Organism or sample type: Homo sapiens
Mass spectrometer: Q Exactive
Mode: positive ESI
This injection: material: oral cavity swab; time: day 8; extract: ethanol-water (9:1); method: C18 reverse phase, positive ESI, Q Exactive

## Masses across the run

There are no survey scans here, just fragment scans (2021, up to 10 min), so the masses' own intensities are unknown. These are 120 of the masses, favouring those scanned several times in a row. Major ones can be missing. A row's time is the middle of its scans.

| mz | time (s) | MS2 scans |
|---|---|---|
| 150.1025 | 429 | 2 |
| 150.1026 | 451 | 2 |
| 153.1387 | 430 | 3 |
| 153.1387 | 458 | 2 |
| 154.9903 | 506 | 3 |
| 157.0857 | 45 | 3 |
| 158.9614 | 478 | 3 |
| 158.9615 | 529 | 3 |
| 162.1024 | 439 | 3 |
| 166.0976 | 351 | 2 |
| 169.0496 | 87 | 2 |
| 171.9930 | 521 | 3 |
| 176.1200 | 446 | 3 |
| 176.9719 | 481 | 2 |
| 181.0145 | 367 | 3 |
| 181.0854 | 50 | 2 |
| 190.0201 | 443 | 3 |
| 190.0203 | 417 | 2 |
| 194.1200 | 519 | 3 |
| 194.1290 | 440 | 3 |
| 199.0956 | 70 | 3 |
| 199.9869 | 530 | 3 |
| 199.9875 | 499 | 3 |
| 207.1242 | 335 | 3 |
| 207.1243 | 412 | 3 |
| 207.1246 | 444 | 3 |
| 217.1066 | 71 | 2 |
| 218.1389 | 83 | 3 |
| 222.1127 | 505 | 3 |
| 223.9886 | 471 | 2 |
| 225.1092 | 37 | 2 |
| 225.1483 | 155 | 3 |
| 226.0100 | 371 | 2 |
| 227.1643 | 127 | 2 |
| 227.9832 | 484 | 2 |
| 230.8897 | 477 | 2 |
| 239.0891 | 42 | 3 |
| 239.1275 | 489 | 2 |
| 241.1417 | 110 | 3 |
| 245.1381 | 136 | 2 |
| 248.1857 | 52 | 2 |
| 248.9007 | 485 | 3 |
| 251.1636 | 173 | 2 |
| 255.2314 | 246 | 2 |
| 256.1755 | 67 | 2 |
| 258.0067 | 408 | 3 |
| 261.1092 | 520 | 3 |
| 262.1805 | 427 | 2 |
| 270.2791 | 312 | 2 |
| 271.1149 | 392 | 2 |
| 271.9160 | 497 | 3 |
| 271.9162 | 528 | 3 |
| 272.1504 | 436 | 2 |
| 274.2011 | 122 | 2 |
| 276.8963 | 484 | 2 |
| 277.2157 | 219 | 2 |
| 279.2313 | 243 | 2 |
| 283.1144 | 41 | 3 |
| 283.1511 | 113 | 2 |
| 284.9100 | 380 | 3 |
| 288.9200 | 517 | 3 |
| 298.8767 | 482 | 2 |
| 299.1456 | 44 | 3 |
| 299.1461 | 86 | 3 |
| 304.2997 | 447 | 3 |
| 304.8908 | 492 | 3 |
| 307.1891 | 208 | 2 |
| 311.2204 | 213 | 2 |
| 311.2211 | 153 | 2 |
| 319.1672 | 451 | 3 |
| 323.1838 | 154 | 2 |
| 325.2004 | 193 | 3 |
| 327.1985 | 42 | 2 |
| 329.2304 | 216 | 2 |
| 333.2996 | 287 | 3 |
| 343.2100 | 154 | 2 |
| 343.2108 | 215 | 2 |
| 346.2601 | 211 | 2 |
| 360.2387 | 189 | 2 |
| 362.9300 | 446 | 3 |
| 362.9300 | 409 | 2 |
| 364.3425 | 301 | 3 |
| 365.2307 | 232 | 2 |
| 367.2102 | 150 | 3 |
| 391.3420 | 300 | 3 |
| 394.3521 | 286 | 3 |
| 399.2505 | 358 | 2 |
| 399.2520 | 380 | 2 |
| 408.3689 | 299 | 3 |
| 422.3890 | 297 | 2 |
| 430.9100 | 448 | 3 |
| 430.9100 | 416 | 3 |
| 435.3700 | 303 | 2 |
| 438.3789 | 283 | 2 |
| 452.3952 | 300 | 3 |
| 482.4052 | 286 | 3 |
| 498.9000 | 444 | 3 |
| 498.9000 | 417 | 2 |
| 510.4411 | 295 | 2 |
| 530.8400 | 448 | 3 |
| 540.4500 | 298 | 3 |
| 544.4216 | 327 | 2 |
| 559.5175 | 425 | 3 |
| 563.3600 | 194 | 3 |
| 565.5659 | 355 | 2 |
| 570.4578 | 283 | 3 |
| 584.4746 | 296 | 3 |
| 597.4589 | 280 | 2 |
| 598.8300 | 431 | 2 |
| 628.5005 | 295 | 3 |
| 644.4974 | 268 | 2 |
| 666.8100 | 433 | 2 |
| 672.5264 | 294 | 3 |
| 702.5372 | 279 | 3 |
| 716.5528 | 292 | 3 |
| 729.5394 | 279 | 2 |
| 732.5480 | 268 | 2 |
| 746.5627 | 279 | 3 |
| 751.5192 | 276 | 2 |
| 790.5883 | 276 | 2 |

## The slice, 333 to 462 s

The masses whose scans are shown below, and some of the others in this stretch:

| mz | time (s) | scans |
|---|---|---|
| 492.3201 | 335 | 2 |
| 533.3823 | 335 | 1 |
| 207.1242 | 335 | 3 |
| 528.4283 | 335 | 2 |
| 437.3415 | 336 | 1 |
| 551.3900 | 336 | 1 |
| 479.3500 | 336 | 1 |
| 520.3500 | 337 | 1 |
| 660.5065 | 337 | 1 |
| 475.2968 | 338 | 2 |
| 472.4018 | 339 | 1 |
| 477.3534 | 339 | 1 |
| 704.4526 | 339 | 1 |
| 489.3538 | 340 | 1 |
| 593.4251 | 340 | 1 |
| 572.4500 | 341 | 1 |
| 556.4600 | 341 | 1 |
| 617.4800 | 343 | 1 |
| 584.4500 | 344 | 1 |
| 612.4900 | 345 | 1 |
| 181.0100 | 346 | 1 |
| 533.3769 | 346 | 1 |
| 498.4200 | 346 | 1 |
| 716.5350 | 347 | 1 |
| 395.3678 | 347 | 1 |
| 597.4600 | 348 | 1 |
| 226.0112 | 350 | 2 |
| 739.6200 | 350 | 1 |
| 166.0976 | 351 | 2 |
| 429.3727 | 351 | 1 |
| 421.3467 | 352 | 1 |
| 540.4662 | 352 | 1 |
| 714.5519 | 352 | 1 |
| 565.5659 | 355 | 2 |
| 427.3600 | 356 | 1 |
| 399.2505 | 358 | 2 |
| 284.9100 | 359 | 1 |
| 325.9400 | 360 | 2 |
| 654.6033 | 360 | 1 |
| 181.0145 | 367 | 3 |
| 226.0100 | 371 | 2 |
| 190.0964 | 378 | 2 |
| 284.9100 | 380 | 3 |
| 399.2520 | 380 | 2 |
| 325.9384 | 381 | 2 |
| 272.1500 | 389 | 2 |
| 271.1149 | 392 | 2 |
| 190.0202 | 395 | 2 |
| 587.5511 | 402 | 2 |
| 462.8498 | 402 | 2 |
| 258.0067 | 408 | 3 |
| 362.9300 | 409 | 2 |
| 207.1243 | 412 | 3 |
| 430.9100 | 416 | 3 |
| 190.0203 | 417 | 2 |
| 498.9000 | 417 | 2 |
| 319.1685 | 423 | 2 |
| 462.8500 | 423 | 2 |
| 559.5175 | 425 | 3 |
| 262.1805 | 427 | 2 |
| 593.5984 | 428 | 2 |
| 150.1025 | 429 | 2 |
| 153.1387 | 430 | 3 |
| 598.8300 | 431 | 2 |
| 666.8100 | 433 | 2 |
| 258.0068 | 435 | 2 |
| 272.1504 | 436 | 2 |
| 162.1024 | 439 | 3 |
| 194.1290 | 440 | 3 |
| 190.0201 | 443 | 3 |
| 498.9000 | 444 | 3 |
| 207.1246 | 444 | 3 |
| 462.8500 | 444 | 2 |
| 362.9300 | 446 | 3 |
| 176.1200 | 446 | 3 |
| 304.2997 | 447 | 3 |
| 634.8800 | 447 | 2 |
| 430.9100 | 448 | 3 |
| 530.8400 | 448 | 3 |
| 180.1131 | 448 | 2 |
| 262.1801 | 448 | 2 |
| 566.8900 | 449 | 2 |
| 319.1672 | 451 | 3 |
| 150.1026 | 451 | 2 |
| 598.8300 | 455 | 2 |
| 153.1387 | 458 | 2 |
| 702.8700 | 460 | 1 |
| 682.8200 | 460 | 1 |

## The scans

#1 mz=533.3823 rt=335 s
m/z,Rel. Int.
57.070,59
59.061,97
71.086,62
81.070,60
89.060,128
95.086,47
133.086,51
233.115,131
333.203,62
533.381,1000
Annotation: Tentative composition C30H54NaO6+. (p = 0.59).
Peaks: 533.381 = C30H54NaO6+ precursor | 333.203 = C18H30NaO4+ | 233.115 = C12H18NaO3+ | 95.086 = C7H11+ | 81.070 = C6H9+ | 71.086 = C5H11+ | 57.070 = C4H9+

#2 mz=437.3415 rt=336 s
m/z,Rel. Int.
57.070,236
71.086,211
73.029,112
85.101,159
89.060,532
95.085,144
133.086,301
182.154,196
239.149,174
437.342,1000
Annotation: Small ions: 95.085 C7H11+, 89.060 C4H9O2+, 85.101 C6H13+, 73.029 C3H5O2+, 71.086 C5H11+, 57.070 C4H9+. Possible markers: 89.060 (polyethylene glycol unit).

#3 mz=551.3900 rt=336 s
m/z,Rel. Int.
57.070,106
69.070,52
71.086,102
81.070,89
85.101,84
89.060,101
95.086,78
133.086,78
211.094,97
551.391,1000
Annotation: Tentative composition C30H56NaO7+.
Peaks: 551.391 = C30H56NaO7+ precursor | 211.094 = C9H16NaO4+ | 95.086 = C7H11+ | 85.101 = C6H13+ | 81.070 = C6H9+ | 71.086 = C5H11+ | 69.070 = C5H9+ | 57.070 = C4H9+

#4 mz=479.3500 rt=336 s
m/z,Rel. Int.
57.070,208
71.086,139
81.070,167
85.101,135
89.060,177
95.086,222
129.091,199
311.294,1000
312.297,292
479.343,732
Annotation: Ranked ion formulas (unconfirmed): C25H52O6P+, score 0.32. Small ions: 95.086 C7H11+, 89.060 C4H9O2+, 85.101 C6H13+, 81.070 C6H9+, 71.086 C5H11+, 57.070 C4H9+. Possible markers: 89.060 (polyethylene glycol unit).

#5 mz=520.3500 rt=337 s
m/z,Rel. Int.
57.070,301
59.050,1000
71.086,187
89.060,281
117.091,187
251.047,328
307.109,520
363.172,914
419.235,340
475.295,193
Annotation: Losses from the precursor: C2H7N to 475.295. Small ions: 117.091 C6H13O2+, 89.060 C4H9O2+, 71.086 C5H11+, 59.050 C3H7O+, 57.070 C4H9+. Possible markers: 89.060 (polyethylene glycol unit).

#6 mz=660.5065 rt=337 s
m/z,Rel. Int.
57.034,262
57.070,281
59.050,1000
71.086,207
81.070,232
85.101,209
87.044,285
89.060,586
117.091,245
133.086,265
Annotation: Tentative composition C36H70NO9+.
Peaks: 117.091 = C6H13O2+ | 87.044 = C4H7O2+ | 85.101 = C6H13+ | 81.070 = C6H9+ | 71.086 = C5H11+ | 59.050 = C3H7O+ | 57.070 = C4H9+ | 57.034 = C3H5O+

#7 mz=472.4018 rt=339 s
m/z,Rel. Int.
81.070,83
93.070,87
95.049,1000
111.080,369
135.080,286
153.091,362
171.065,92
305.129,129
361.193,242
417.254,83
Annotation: Tentative composition C27H54NO5+. A better scan would help confirm this. (p = 0.59).
Peaks: 171.065 = C8H11O4+ | 153.091 = C9H13O2+ | 135.080 = C9H11O+ | 111.080 = C7H11O+ | 95.049 = C6H7O+ | 93.070 = C7H9+ | 81.070 = C6H9+

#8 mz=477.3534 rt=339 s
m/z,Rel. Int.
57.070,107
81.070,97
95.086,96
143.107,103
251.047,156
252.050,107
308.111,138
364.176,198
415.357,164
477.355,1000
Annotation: Ion C27H50NaO5+, likely [M+Na]+ of C27H50O5; structure open. (p = 0.73).
Peaks: 477.355 = C27H50NaO5+ precursor | 415.357 = C26H48NaO2+ | 143.107 = C8H15O2+ | 95.086 = C7H11+ | 81.070 = C6H9+ | 57.070 = C4H9+

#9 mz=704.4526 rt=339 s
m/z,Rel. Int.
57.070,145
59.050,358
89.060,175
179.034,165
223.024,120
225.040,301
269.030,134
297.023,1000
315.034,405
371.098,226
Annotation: Ranked ion formulas (unconfirmed): C36H67NO10P+, score 0.11. Small ions: 89.060 C4H9O2+, 59.050 C3H7O+, 57.070 C4H9+. Possible markers: 89.060 (polyethylene glycol unit).

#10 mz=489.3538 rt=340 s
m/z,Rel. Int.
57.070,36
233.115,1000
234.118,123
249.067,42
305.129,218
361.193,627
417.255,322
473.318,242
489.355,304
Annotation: Composition C28H50NaO5+; not identified further. A better scan would help confirm this. Some main peaks are unassigned, so the spectrum may be mixed.

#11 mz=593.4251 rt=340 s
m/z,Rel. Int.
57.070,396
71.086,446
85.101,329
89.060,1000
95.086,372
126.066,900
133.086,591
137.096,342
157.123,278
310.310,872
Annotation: Small ions: 95.086 C7H11+, 89.060 C4H9O2+, 85.101 C6H13+, 71.086 C5H11+, 57.070 C4H9+. Possible markers: 89.060 (polyethylene glycol unit).

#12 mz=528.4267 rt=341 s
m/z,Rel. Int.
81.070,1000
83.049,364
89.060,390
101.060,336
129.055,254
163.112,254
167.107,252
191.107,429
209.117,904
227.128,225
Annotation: Ion C30H58NO6+, likely [M+NH4]+ of C30H54O6; structure open. (p = 0.82).
Peaks: 227.128 = C12H19O4+ | 209.117 = C12H17O3+ | 191.107 = C12H15O2+ | 167.107 = C10H15O2+ | 163.112 = C11H15O+ | 129.055 = C6H9O3+ | 101.060 = C5H9O2+ | 83.049 = C5H7O+ | 81.070 = C6H9+

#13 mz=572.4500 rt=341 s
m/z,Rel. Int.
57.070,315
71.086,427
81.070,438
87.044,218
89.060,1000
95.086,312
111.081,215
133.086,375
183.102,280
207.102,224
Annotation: Ion C32H62NO7+, likely [M+NH4]+ of C32H58O7; structure open. A better scan would help confirm this. (p = 0.70).
Peaks: 207.102 = C12H15O3+ | 183.102 = C10H15O3+ | 111.081 = C7H11O+ | 95.086 = C7H11+ | 87.044 = C4H7O2+ | 81.070 = C6H9+ | 71.086 = C5H11+ | 57.070 = C4H9+

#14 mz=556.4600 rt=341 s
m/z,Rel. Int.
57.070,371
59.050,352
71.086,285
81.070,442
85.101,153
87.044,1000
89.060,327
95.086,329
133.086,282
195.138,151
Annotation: Ion C32H62NO6+, likely [M+NH4]+ of C32H58O6; structure open. A better scan would help confirm this. (p = 0.71).
Peaks: 195.138 = C12H19O2+ | 95.086 = C7H11+ | 87.044 = C4H7O2+ | 85.101 = C6H13+ | 81.070 = C6H9+ | 71.086 = C5H11+ | 59.050 = C3H7O+ | 57.070 = C4H9+

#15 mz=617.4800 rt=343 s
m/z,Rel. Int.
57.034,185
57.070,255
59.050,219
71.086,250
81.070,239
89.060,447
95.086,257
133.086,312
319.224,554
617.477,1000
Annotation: Small ions: 95.086 C7H11+, 89.060 C4H9O2+, 81.070 C6H9+, 71.086 C5H11+, 59.050 C3H7O+, 57.070 C4H9+, 57.034 C3H5O+. Possible markers: 89.060 (polyethylene glycol unit).

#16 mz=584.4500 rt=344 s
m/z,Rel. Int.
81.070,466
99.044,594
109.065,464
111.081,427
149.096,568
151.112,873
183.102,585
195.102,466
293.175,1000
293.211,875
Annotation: Tentative composition C33H62NO7+. (p = 0.54).
Peaks: 293.211 = C18H29O3+ | 293.175 = C17H25O4+ | 195.102 = C11H15O3+ | 183.102 = C10H15O3+ | 151.112 = C10H15O+ | 149.096 = C10H13O+ | 111.081 = C7H11O+ | 109.065 = C7H9O+ | 99.044 = C5H7O2+ | 81.070 = C6H9+

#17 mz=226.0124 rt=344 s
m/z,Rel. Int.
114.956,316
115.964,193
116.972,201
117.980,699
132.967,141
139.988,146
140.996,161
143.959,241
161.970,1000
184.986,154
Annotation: Reads as inorganic or metal-containing ion. (p = 0.80)

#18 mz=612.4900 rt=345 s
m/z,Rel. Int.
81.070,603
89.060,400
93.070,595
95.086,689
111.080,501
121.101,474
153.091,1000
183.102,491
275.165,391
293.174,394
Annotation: Small ions: 121.101 C9H13+, 95.086 C7H11+, 93.070 C7H9+, 89.060 C4H9O2+, 81.070 C6H9+. Possible markers: 89.060 (polyethylene glycol unit).

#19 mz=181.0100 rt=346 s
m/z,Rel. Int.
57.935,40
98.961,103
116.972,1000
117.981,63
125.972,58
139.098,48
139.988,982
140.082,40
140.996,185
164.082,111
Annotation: Reads as inorganic or metal-containing ion. A better scan would help confirm this. (p = 0.78)

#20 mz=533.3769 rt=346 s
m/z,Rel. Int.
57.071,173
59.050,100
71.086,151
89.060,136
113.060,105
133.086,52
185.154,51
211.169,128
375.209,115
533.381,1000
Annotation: Ion C30H54NaO6+, likely [M+Na]+ of C30H54O6; structure open. This ion alone may not settle the call. (p = 0.73).
Peaks: 533.381 = C30H54NaO6+ precursor | 211.169 = C13H23O2+ | 185.154 = C11H21O2+ | 113.060 = C6H9O2+ | 71.086 = C5H11+ | 59.050 = C3H7O+ | 57.071 = C4H9+

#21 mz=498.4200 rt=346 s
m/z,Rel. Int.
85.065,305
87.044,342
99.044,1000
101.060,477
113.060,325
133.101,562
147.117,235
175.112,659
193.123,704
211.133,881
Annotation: Small ions: 147.117 C11H15+, 133.101 C10H13+, 87.044 C4H7O2+.

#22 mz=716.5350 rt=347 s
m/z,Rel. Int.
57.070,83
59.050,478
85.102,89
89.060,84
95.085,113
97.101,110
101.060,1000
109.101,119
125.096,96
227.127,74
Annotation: Tentative composition C39H74NO10+.
Peaks: 227.127 = C12H19O4+ | 125.096 = C8H13O+ | 109.101 = C8H13+ | 101.060 = C5H9O2+ | 97.101 = C7H13+ | 95.085 = C7H11+ | 85.102 = C6H13+ | 59.050 = C3H7O+ | 57.070 = C4H9+

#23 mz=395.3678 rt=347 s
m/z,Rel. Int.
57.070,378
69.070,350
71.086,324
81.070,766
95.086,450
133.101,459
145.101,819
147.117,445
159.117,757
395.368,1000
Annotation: Ion C29H47+, likely [M+H-2H2O]+ of C29H50O2; structure open. (p = 0.86). Likely class: Steroids and steroid derivatives.
Peaks: 395.368 = C29H47+ precursor | 159.117 = C12H15+ | 147.117 = C11H15+ | 145.101 = C11H13+ | 133.101 = C10H13+ | 95.086 = C7H11+ | 81.070 = C6H9+ | 71.086 = C5H11+ | 69.070 = C5H9+ | 57.070 = C4H9+

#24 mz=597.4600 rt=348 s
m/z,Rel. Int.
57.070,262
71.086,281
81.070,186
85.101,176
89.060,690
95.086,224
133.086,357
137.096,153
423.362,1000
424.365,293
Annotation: Tentative composition C31H65O10+. The call may need more than this one scan. (p = 0.52).
Chance of each structure for C31H64O10 [M+H]+: CCCCOC(C)COC(C)COC(C)COC(C)COC(C)COC(C)COC(C)COC(C)COC(C)CO: 0.07 | CCCCOCC(C)OCC(C)OCC(C)OCC(C)OCC(C)OCC(C)OCC(C)OCC(C)OCC(C)O: 0.07 | other: 0.86
Peaks: 137.096 = C9H13O+ | 133.086 = C6H13O3+ | 95.086 = C7H11+ | 89.060 = C4H9O2+ | 85.101 = C6H13+ | 81.070 = C6H9+ | 71.086 = C5H11+ | 57.070 = C4H9+

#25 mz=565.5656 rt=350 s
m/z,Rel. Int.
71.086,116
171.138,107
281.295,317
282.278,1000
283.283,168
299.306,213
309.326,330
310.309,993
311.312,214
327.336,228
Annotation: [M+H]+ of C36H72N2O2; probably N-[2-(hexadecanoylamino)ethyl]octadecanamide, CCCCCCCCCCCCCCCCCC(=O)NCCNC(=O)CCCCCCCCCCCCCCC or a near isomer. (p = 0.72).
Peaks: 327.336 = C20H43N2O+ | 310.309 = C20H40NO+ | 309.326 = C20H41N2+ | 299.306 = C18H39N2O+ | 282.278 = C18H36NO+ | 281.295 = C18H37N2+ | 171.138 = C10H19O2+ | 71.086 = C5H11+

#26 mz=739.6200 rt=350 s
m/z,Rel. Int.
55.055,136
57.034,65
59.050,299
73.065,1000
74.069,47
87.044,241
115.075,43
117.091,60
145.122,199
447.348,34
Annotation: Ranked ion formulas (unconfirmed): C43H83N2O7+, score 0.19. Small ions: 87.044 C4H7O2+, 59.050 C3H7O+, 57.034 C3H5O+, 55.055 C4H7+.

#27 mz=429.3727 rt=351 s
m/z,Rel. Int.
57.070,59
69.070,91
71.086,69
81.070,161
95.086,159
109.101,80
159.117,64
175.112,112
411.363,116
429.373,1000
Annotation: [M+H]+ of C29H48O2; a weak lead is CCC(CCC(C)C1CCC2C3C(=O)C=C4CC(O)CCC4(C)C3CCC12C)C(C)C or something close to it. (p = 0.50). Likely class: Steroids and steroid derivatives.
Chance of each structure for C29H48O2 [M+H]+: CCC(CCC(C)C1CCC2C3C(=O)C=C4CC(O)CCC4(C)C3CCC12C)C(C)C: 0.24 | 6alpha-hydroxystigmast-4-en-3-one, CCC(CCC(C)C1CCC2C3CC(O)C4=CC(=O)CCC4(C)C3CCC12C)C(C)C: 0.10 | CCC(CCC(C)C1CCC2C3C(C=O)=C4CC(O)CCC4(C)C3CCC12C)C(C)C: 0.05 | other: 0.61
Peaks: 429.373 = C29H49O2+ precursor | 411.363 = C29H47O+ | 175.112 = C12H15O+ | 159.117 = C12H15+ | 109.101 = C8H13+ | 95.086 = C7H11+ | 81.070 = C6H9+ | 71.086 = C5H11+ | 69.070 = C5H9+ | 57.070 = C4H9+

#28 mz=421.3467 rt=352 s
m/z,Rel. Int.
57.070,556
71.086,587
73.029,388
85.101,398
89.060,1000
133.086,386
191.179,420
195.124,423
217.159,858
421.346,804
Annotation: Composition C30H45O+; not identified further. A better scan would help confirm this. (p = 0.95).
Peaks: 421.346 = C30H45O+ precursor | 217.159 = C15H21O+ | 191.179 = C14H23+ | 85.101 = C6H13+ | 71.086 = C5H11+ | 57.070 = C4H9+

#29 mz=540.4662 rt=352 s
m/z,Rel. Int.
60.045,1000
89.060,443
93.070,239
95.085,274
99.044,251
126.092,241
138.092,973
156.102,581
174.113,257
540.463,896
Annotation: Small ions: 95.085 C7H11+, 93.070 C7H9+, 89.060 C4H9O2+, 60.045 C2H6NO+. Possible markers: 89.060 (polyethylene glycol unit).

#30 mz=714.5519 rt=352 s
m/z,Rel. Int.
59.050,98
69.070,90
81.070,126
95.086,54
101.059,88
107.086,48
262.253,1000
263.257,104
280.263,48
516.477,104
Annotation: Tentatively the lipid HexCer 34:2;O3 (C40H75NO9, [M+H]+). (p = 0.62).
Peaks: 516.477 = C34H62NO2+ | 280.263 = C18H34NO+ | 262.253 = C18H32N+ | 107.086 = C8H11+ | 101.059 = C5H9O2+ | 95.086 = C7H11+ | 81.070 = C6H9+ | 69.070 = C5H9+ | 59.050 = C3H7O+

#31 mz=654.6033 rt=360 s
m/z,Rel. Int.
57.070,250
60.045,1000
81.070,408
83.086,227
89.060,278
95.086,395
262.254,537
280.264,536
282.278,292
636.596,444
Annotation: Ion C40H80NO5+, likely [M+H]+ of C40H79NO5; structure open. (p = 0.95). Likely class: Sphingolipids.
Peaks: 636.596 = C40H78NO4+ | 282.278 = C18H36NO+ | 280.264 = C18H34NO+ | 262.254 = C18H32N+ | 95.086 = C7H11+ | 83.086 = C6H11+ | 81.070 = C6H9+ | 60.045 = C2H6NO+ | 57.070 = C4H9+

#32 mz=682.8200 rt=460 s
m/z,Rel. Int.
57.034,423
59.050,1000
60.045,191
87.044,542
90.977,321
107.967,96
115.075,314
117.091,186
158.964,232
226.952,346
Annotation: Small ions: 87.044 C4H7O2+, 60.045 C2H6NO+, 59.050 C3H7O+, 57.034 C3H5O+.

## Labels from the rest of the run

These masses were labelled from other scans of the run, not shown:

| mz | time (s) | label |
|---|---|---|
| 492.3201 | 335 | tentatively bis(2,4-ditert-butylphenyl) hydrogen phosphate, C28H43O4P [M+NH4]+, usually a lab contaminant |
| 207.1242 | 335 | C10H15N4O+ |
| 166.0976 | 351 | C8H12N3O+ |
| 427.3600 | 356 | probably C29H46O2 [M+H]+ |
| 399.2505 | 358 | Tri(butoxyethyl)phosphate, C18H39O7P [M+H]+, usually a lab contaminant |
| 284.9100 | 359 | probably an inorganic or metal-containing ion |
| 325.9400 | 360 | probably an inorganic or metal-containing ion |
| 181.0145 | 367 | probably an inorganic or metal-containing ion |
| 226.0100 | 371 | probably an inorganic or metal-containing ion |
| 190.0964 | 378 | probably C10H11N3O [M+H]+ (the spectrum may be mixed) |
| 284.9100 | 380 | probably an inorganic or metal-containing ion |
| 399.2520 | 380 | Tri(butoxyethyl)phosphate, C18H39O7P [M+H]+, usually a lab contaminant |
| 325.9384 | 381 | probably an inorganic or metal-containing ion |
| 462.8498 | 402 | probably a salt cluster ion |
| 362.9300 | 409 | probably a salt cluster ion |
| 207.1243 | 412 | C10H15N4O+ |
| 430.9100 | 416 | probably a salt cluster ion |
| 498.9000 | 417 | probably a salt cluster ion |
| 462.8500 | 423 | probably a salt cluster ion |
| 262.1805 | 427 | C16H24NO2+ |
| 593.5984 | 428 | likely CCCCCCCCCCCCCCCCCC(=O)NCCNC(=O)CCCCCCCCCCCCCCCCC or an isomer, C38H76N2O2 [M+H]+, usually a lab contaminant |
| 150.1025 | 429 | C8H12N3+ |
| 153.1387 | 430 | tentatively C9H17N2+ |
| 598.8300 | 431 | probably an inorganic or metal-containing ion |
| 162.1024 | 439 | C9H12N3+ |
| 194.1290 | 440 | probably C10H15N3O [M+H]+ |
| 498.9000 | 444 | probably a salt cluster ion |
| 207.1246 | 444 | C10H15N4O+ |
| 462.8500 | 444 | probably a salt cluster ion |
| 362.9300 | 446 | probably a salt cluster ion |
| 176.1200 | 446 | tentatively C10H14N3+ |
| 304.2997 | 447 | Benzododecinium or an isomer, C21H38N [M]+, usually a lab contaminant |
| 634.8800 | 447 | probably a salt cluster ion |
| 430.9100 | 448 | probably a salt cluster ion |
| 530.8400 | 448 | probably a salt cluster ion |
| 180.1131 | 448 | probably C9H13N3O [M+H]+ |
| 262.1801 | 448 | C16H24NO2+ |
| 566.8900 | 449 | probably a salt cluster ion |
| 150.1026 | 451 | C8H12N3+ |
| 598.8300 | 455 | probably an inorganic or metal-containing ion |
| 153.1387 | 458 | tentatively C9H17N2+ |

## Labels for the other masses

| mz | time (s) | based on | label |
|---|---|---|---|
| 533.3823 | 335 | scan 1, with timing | probably [M+Na]+ of the molecule that gives 528.4283 (C30H54O6) |
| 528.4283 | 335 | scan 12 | probably C30H54O6 [M+NH4]+ |
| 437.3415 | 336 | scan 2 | not assigned |
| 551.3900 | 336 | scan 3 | tentatively C30H56NaO7+ |
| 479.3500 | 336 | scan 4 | not assigned |
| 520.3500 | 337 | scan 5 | not assigned |
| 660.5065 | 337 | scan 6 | tentatively C36H70NO9+ |
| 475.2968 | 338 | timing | probably [M+H]+ of the molecule that gives 492.3201 (C28H43O4P), usually a lab contaminant |
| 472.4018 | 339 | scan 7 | tentatively C27H54NO5+ |
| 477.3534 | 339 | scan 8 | probably C27H50O5 [M+Na]+ |
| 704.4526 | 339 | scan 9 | not assigned |
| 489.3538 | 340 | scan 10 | probably C28H50NaO5+ (the spectrum may be mixed) |
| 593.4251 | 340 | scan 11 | not assigned |
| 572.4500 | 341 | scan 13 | probably C32H58O7 [M+NH4]+ |
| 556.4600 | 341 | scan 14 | probably C32H58O6 [M+NH4]+ |
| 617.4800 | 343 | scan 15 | not assigned |
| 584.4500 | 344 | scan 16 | tentatively C33H62NO7+ |
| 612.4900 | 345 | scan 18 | not assigned |
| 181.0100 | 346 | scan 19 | probably an inorganic or metal-containing ion |
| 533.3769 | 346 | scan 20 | probably C30H54O6 [M+Na]+ |
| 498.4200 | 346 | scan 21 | not assigned |
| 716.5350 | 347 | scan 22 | tentatively C39H74NO10+ |
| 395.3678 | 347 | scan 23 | probably C29H50O2 [M+H-2H2O]+ |
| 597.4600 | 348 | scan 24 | tentatively C31H65O10+ |
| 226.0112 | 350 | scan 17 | probably an inorganic or metal-containing ion |
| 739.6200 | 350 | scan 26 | not assigned |
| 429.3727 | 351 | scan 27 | tentatively CCC(CCC(C)C1CCC2C3C(=O)C=C4CC(O)CCC4(C)C3CCC12C)C(C)C or an isomer, C29H48O2 [M+H]+ |
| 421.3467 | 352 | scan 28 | probably C30H45O+ |
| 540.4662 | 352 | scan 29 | not assigned |
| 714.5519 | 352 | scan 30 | tentatively HexCer 34:2;O3, C40H75NO9 [M+H]+ |
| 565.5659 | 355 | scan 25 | likely N-[2-(hexadecanoylamino)ethyl]octadecanamide or an isomer, C36H72N2O2 [M+H]+, usually a lab contaminant |
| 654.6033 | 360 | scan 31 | probably C40H79NO5 [M+H]+ |
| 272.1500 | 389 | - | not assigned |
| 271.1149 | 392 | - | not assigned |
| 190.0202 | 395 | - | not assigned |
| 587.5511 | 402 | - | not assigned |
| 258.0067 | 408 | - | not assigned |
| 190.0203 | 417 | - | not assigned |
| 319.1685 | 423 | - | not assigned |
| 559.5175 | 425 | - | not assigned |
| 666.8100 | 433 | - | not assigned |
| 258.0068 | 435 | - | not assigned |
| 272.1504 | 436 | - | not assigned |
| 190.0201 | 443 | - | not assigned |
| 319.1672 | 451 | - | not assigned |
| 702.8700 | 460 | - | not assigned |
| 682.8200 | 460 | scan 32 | not assigned |

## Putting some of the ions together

- At 335 s, 2 masses probably come from one molecule, tentatively bis(2,4-ditert-butylphenyl) hydrogen phosphate (C28H43O4P), usually a lab contaminant: 492.3201 [M+NH4]+ and 475.2968 [M+H]+.
- At 335 s, 2 masses probably come from one molecule, C30H54O6: 528.4283 [M+NH4]+ and 533.3823 [M+Na]+.